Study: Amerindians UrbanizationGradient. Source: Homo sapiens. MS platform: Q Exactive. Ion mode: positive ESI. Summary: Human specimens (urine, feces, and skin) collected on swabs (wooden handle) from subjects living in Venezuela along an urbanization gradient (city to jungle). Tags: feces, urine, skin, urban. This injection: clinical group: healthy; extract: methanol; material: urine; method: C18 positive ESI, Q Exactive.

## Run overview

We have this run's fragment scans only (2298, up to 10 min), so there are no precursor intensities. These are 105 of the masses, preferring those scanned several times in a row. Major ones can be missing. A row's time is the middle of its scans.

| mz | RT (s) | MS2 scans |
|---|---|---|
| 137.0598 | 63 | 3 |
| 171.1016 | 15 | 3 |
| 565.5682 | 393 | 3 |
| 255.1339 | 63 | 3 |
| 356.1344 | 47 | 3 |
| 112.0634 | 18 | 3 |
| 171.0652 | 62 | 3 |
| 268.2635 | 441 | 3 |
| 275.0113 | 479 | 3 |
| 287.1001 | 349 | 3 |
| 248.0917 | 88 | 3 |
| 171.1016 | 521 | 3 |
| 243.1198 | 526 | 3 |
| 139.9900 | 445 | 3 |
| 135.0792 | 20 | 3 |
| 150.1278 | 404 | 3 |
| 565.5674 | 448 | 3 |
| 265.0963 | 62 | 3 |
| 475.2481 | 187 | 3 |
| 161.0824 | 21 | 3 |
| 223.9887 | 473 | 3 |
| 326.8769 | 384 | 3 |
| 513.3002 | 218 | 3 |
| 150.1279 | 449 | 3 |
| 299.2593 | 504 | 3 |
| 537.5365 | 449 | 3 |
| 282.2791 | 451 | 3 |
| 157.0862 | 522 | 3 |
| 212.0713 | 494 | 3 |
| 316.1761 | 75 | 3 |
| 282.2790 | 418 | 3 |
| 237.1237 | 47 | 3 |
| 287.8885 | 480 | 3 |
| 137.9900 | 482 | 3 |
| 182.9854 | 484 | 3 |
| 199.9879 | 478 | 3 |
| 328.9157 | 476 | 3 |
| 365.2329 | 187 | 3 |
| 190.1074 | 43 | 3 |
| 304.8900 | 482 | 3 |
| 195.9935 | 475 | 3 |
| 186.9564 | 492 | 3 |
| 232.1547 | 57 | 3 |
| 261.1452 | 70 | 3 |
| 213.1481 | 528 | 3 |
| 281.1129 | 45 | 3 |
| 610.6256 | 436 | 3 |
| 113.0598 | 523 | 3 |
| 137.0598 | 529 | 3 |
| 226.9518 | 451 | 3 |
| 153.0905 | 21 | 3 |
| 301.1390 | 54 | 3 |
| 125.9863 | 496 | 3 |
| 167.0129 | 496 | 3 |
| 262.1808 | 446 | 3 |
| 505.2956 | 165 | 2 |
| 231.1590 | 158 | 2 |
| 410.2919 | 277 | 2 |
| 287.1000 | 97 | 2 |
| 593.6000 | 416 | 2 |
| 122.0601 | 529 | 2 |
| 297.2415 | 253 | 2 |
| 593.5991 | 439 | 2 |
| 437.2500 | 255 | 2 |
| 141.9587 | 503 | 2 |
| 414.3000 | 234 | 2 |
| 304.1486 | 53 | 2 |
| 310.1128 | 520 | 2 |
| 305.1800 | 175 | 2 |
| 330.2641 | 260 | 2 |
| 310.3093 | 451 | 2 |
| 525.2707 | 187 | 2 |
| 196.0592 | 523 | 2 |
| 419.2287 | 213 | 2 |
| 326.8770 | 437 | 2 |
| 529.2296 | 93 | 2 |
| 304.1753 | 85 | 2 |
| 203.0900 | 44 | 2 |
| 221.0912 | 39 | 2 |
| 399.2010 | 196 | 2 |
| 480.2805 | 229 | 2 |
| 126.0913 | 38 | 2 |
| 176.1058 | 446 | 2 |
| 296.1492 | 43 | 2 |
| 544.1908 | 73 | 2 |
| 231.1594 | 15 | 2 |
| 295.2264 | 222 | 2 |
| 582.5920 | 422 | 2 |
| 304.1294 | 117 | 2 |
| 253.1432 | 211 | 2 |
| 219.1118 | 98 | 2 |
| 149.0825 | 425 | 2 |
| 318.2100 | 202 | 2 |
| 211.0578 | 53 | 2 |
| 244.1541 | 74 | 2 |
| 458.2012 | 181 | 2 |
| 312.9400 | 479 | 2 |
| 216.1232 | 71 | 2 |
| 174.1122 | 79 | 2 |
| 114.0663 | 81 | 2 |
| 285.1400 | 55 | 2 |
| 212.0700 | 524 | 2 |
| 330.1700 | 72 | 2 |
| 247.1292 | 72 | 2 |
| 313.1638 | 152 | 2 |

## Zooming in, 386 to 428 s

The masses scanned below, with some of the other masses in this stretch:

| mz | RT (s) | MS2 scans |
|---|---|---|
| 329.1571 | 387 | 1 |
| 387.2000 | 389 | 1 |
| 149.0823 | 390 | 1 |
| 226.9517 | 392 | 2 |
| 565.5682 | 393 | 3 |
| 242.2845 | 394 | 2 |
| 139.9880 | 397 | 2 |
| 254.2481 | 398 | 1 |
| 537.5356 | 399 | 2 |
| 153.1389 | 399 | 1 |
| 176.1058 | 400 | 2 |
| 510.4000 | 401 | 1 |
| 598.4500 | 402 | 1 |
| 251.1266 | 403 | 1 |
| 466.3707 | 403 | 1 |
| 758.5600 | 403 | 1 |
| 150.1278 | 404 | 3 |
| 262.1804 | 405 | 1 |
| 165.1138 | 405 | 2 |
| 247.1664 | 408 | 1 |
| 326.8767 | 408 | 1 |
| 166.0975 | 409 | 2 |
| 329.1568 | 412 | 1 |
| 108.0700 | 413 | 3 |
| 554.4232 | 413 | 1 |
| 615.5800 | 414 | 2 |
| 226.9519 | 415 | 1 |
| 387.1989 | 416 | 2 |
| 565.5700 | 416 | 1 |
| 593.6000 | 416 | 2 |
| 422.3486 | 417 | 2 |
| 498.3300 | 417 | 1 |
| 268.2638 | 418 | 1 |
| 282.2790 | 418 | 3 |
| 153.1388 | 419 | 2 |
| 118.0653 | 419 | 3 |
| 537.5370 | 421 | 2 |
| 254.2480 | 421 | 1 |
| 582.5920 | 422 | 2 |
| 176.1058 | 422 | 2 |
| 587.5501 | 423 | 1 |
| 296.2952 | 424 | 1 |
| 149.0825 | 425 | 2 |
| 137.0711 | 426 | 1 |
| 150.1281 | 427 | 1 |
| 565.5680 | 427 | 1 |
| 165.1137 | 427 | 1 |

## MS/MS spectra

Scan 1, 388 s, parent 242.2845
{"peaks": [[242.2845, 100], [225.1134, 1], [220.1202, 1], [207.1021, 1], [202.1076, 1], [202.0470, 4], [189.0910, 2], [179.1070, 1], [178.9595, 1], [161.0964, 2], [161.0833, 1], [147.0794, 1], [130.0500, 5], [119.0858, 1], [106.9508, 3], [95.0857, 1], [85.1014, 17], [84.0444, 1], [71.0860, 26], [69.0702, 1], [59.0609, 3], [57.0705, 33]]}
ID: The ion is C16H36N+. Class: Organonitrogen compounds. This scan alone may not settle the call.
Peak formulas, by exact mass:
- 57.0705 C4H9+
- 71.0860 C5H11+
- 85.1014 C6H13+
- 242.2845 C16H36N+ precursor

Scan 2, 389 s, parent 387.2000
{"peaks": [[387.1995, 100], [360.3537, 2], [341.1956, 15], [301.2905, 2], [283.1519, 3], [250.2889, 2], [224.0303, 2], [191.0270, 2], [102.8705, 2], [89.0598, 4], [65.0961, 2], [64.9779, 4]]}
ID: Likely formula C17H32O8 ([M+Na]+, ion C17H32NaO8+). Another ion of the same compound would help confirm this.
Peak formulas, by exact mass:
- 89.0598 C4H9O2+
- 283.1519 C13H24NaO5+
- 341.1956 C16H30NaO6+ loss of CH2O2
- 387.1995 C17H32NaO8+ precursor

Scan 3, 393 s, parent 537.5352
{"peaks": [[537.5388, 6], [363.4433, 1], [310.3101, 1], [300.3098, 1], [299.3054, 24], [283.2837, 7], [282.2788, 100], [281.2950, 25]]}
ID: Tentatively N-[2-(hexadecanoylamino)ethyl]hexadecanamide, CCCCCCCCCCCCCCCC(=O)NCCNC(=O)CCCCCCCCCCCCCCC or a related isomer (C34H68N2O2, [M+H]+). Class: Fatty Acyls.
Peak formulas, by exact mass:
- 281.2950 C18H37N2+
- 282.2788 C18H36NO+
- 299.3054 C18H39N2O+
- 537.5388 C34H69N2O2+ precursor

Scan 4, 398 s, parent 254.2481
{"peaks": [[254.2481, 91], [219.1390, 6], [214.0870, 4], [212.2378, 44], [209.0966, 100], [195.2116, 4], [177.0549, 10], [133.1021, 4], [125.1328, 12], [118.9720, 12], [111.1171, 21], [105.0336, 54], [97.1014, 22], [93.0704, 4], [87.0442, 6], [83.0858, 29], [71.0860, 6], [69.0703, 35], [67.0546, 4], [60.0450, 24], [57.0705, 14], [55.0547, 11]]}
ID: Likely formula C16H31NO ([M+H]+, ion C16H32NO+). This scan alone may not settle the call.
Peak formulas, by exact mass:
- 55.0547 C4H7+
- 57.0705 C4H9+
- 60.0450 C2H6NO+
- 67.0546 C5H7+
- 69.0703 C5H9+
- 71.0860 C5H11+
- 83.0858 C6H11+
- 97.1014 C7H13+
- 111.1171 C8H15+
- 125.1328 C9H17+
- 195.2116 C14H27+ loss of C2H5NO
- 212.2378 C14H30N+ loss of C2H2O
- 254.2481 C16H32NO+ precursor

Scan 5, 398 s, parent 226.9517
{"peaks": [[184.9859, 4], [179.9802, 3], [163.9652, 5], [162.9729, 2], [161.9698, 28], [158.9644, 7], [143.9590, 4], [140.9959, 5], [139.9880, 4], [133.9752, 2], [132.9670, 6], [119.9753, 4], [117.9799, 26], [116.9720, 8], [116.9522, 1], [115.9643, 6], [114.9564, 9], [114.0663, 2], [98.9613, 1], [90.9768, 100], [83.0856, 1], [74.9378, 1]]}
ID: Reads as salt cluster ion.

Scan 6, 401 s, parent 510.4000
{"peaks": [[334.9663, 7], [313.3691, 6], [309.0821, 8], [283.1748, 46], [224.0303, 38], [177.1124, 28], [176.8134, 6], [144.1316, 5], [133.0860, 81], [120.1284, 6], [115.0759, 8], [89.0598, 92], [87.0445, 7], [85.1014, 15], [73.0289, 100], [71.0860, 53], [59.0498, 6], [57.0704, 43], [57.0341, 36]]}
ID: Likely formula C26H52O8 ([M+NH4]+, ion C26H56NO8+).
Peak formulas, by exact mass:
- 57.0341 C3H5O+
- 57.0704 C4H9+
- 59.0498 C3H7O+
- 71.0860 C5H11+
- 73.0289 C3H5O2+
- 85.1014 C6H13+
- 87.0445 C4H7O2+
- 89.0598 C4H9O2+
- 115.0759 C6H11O2+
- 133.0860 C6H13O3+
- 177.1124 C8H17O4+
- 283.1748 C12H27O7+

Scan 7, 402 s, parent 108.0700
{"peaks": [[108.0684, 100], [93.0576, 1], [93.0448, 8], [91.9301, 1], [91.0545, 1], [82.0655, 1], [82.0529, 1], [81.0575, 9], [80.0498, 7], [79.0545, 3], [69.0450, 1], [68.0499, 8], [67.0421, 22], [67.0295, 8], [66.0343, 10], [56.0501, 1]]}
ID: Small ions: 93.0448 C5H5N2+, 80.0498 C5H6N+, 79.0545 C6H7+, 68.0499 C4H6N+, 67.0295 C3H3N2+, 66.0343 C4H4N+.

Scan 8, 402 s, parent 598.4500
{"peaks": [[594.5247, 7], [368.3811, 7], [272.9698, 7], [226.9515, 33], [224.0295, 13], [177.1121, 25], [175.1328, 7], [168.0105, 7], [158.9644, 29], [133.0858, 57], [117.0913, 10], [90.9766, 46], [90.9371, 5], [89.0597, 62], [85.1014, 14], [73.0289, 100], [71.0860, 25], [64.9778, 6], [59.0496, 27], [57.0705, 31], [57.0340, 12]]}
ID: Likely formula C30H60O10 ([M+NH4]+, ion C30H64NO10+). This scan alone may not settle the call.
Peak formulas, by exact mass:
- 57.0340 C3H5O+
- 57.0705 C4H9+
- 59.0496 C3H7O+
- 71.0860 C5H11+
- 73.0289 C3H5O2+
- 85.1014 C6H13+
- 89.0597 C4H9O2+
- 117.0913 C6H13O2+
- 133.0858 C6H13O3+
- 175.1328 C9H19O3+
- 177.1121 C8H17O4+
Chance of each structure for C30H60O10 [M+NH4]+:
- CCCCCCCCCCCCCC(=O)OCCOCCOCCOCCOCCOCCOCCOCCO, p=0.34
- other, p=0.66

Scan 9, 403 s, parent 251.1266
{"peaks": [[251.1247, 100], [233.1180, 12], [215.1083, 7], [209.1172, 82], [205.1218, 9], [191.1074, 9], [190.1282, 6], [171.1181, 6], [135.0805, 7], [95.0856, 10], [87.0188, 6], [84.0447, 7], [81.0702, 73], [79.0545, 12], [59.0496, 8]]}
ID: Precursor loses C2H2O to 209.1172, CH2O2 to 205.1218. Formula candidates: C14H19O4+, score 0.89. The first would be C14H18O4 as [M+H]+. Under C14H19O4+: assigned ions: 233.1180 C14H17O3+, 209.1172 C12H17O3+, 205.1218 C13H17O2+, 191.1074 C12H15O2+, 135.0805 C9H11O+, 95.0856 C7H11+, 81.0702 C6H9+, 79.0545 C6H7+, 59.0496 C3H7O+.

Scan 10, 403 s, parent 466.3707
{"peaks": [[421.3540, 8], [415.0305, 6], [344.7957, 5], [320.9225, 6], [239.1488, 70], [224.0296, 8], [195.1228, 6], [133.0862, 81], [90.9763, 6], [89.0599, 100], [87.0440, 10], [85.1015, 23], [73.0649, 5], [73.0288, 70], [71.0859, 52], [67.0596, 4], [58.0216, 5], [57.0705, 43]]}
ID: Small ions: 133.0862 C6H13O3+, 89.0599 C4H9O2+, 87.0440 C4H7O2+, 85.1015 C6H13+, 73.0288 C3H5O2+, 71.0859 C5H11+, 57.0705 C4H9+. Often a marker: 133.0862 (polyethylene glycol unit), 89.0599 (polyethylene glycol unit); isomers are possible.

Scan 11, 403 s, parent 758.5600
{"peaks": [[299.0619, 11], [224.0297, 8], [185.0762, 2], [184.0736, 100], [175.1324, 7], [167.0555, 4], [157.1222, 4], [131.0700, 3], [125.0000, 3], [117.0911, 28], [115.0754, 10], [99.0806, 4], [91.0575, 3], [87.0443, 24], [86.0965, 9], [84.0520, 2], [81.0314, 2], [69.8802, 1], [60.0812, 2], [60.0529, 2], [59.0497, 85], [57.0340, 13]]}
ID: Small ions: 87.0443 C4H7O2+, 86.0965 C5H12N+, 59.0497 C3H7O+, 57.0340 C3H5O+.

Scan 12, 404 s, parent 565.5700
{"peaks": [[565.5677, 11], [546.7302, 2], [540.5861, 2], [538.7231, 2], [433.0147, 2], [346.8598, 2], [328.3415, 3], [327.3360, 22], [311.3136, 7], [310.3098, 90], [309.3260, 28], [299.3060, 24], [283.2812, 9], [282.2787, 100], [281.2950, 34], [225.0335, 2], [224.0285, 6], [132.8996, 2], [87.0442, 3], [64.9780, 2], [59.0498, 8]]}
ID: [M+H]+ of C36H72N2O2; probably N-[2-(hexadecanoylamino)ethyl]octadecanamide, CCCCCCCCCCCCCCCCCC(=O)NCCNC(=O)CCCCCCCCCCCCCCC or a near isomer. Class: Fatty Acyls.
Peak formulas, by exact mass:
- 59.0498 C3H7O+
- 281.2950 C18H37N2+
- 282.2787 C18H36NO+
- 299.3060 C18H39N2O+
- 309.3260 C20H41N2+
- 310.3098 C20H40NO+
- 327.3360 C20H43N2O+
- 565.5677 C36H73N2O2+ precursor

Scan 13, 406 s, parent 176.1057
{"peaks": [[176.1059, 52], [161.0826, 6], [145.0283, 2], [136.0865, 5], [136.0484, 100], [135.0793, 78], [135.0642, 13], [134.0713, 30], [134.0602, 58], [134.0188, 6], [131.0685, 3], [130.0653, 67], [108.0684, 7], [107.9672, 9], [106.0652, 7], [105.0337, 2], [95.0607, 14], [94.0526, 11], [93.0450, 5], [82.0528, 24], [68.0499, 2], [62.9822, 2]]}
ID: Best ion formula, uncertain: C9H15NNaO+. Another ion of the same compound would help confirm this. Some main peaks are unassigned, so the spectrum may be mixed.

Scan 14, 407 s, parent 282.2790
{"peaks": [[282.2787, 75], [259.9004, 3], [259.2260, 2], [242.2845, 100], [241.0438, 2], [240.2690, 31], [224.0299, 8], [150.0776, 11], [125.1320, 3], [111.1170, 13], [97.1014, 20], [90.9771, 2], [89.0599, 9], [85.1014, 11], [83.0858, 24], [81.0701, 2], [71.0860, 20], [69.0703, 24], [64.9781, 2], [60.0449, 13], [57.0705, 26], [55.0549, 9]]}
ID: Best ion formula, uncertain: C18H36NO+. May be an in-source fragment.
Peak formulas, by exact mass:
- 55.0549 C4H7+
- 57.0705 C4H9+
- 60.0449 C2H6NO+
- 69.0703 C5H9+
- 71.0860 C5H11+
- 83.0858 C6H11+
- 85.1014 C6H13+
- 97.1014 C7H13+
- 111.1170 C8H15+
- 240.2690 C16H34N+ loss of C2H2O
- 282.2787 C18H36NO+ precursor

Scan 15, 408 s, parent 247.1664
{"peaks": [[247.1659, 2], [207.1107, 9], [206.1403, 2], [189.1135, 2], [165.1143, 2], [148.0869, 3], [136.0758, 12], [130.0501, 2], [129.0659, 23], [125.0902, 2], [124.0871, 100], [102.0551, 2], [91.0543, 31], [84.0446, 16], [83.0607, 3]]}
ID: Best ion formula, uncertain: C12H19N6+. The call may need more than this one scan.
Peak formulas, by exact mass:
- 91.0543 C7H7+
- 124.0871 C6H10N3+
- 247.1659 C12H19N6+ precursor

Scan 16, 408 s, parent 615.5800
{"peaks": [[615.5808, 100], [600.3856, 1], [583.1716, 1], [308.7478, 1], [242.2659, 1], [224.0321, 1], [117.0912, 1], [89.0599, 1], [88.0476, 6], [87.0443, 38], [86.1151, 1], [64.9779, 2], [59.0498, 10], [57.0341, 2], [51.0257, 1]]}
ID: Tentatively CCCCCCCCCCCCCCCCCC(=O)NCCNC(=O)CCCCCCCCCCCCCCCCC or a related isomer (C38H76N2O2, [M+Na]+). Another ion of the same compound would help confirm this.
Peak formulas, by exact mass:
- 57.0341 C3H5O+
- 59.0498 C3H7O+
- 87.0443 C4H7O2+
- 615.5808 C38H76N2NaO2+ precursor

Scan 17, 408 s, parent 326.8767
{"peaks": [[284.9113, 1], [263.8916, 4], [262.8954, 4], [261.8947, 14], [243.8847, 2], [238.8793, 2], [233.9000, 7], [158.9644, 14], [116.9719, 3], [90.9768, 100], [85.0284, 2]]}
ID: Reads as inorganic or metal-containing ion.

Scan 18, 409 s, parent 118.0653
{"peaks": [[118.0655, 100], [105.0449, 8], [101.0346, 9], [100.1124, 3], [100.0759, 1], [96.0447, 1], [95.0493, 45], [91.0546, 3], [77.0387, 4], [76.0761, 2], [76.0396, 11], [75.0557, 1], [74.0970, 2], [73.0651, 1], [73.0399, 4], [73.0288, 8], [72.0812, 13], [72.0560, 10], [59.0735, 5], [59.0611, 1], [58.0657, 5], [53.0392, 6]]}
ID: The ion is C8H8N+.

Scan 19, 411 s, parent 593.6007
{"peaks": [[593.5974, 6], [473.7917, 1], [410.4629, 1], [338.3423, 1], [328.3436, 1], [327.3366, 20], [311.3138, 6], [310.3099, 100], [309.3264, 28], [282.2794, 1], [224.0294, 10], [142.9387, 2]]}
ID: Elutes with scan 16, and the two masses fit one molecule, C38H76N2O2, as [M+Na]+ there and [M+H]+ here. [M+H]+ of C38H76N2O2; probably CCCCCCCCCCCCCCCCCC(=O)NCCNC(=O)CCCCCCCCCCCCCCCCC or a near isomer. Class: Fatty Acyls.
Peak formulas, by exact mass:
- 309.3264 C20H41N2+
- 310.3099 C20H40NO+
- 327.3366 C20H43N2O+
- 593.5974 C38H77N2O2+ precursor

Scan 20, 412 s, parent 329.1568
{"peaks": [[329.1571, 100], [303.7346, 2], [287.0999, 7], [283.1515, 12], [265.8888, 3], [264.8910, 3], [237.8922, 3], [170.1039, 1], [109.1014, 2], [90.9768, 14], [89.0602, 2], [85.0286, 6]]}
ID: Best ion formula, uncertain: C14H26NaO7+. Another ion of the same compound would help confirm this.

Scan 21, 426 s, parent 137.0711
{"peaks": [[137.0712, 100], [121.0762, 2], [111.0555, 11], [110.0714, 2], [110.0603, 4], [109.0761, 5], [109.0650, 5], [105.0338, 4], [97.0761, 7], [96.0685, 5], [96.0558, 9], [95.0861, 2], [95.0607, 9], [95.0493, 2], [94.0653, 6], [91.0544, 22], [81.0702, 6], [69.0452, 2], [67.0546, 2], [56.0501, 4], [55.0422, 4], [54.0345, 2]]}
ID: The ion is C7H9N2O+.
Peak formulas, by exact mass:
- 54.0345 C3H4N+ loss of C4H5NO
- 56.0501 C3H6N+ loss of C4H3NO
- 67.0546 C5H7+ loss of C2H2N2O
- 69.0452 C3H5N2+ loss of C4H4O
- 81.0702 C6H9+ loss of CN2O
- 94.0653 C6H8N+ loss of HNCO
- 95.0493 C6H7O+ loss of CH2N2
- 95.0607 C5H7N2+ loss of C2H2O
- 109.0761 C6H9N2+ loss of CO
- 110.0603 C6H8NO+ loss of HCN
- 111.0555 C5H7N2O+ loss of C2H2
- 137.0712 C7H9N2O+ precursor

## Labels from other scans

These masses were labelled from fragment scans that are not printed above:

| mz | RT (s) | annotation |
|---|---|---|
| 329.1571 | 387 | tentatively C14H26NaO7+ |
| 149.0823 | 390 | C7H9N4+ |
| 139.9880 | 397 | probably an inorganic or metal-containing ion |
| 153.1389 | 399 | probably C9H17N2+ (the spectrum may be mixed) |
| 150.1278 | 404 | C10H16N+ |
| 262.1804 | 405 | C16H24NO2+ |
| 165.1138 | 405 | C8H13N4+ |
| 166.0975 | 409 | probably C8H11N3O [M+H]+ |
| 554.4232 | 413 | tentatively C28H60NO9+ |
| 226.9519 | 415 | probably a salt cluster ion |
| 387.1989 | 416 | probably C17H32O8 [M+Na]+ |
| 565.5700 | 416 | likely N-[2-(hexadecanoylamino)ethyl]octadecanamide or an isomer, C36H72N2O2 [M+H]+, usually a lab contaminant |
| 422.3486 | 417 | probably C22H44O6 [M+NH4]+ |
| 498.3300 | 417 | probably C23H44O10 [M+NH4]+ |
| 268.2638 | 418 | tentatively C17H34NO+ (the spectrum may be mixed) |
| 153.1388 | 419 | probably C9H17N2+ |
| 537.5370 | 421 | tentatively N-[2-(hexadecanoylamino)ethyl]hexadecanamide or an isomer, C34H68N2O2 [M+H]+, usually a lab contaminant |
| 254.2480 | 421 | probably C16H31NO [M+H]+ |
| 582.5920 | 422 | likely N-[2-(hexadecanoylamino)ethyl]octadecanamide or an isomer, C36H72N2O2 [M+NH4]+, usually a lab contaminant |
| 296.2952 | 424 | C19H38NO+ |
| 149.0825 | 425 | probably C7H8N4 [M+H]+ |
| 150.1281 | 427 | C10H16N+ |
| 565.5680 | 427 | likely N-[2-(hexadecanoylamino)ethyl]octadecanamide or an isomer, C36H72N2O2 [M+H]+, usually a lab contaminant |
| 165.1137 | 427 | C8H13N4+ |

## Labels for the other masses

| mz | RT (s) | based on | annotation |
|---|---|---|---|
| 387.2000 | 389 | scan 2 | probably C17H32O8 [M+Na]+ |
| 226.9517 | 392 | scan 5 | probably a salt cluster ion |
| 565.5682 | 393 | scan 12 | likely N-[2-(hexadecanoylamino)ethyl]octadecanamide or an isomer, C36H72N2O2 [M+H]+, usually a lab contaminant |
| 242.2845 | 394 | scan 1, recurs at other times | probably C16H36N+ (perhaps background, or a peak's tail) |
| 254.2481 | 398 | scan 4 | probably C16H31NO [M+H]+ |
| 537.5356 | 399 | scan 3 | tentatively N-[2-(hexadecanoylamino)ethyl]hexadecanamide or an isomer, C34H68N2O2 [M+H]+, usually a lab contaminant |
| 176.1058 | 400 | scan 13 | tentatively C9H15NNaO+ (the spectrum may be mixed) |
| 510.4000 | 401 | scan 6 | probably C26H52O8 [M+NH4]+ |
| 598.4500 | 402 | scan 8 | probably C30H60O10 [M+NH4]+ |
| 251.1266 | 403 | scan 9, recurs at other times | unassigned (perhaps background, or a peak's tail) |
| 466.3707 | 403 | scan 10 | unassigned |
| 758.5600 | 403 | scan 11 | unassigned |
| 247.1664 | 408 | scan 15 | tentatively C12H19N6+ |
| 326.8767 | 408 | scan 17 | probably an inorganic or metal-containing ion |
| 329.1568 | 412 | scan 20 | tentatively C14H26NaO7+ |
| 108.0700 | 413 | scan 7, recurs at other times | unassigned (perhaps background, or a peak's tail) |
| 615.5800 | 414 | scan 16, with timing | probably [M+Na]+ of the molecule that gives 593.6000 (C38H76N2O2), usually a lab contaminant |
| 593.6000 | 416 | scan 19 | likely CCCCCCCCCCCCCCCCCC(=O)NCCNC(=O)CCCCCCCCCCCCCCCCC or an isomer, C38H76N2O2 [M+H]+, usually a lab contaminant |
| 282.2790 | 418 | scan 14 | tentatively C18H36NO+ |
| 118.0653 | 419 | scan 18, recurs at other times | probably C8H8N+ (perhaps background, or a peak's tail) |
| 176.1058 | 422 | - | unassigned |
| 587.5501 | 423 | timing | probably [M+Na]+ of the molecule that gives 565.5680 (likely N-[2-(hexadecanoylamino)ethyl]octadecanamide or an isomer), usually a lab contaminant |
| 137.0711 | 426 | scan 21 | C7H9N2O+ |

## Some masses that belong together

- At 416 s, 2 masses probably come from one molecule, likely CCCCCCCCCCCCCCCCCC(=O)NCCNC(=O)CCCCCCCCCCCCCCCCC or an isomer (C38H76N2O2), usually a lab contaminant: 593.6000 [M+H]+ and 615.5800 [M+Na]+.
- At 427 s, 2 masses probably come from one molecule, likely N-[2-(hexadecanoylamino)ethyl]octadecanamide or an isomer (C36H72N2O2), usually a lab contaminant: 565.5680 [M+H]+ and 587.5501 [M+Na]+.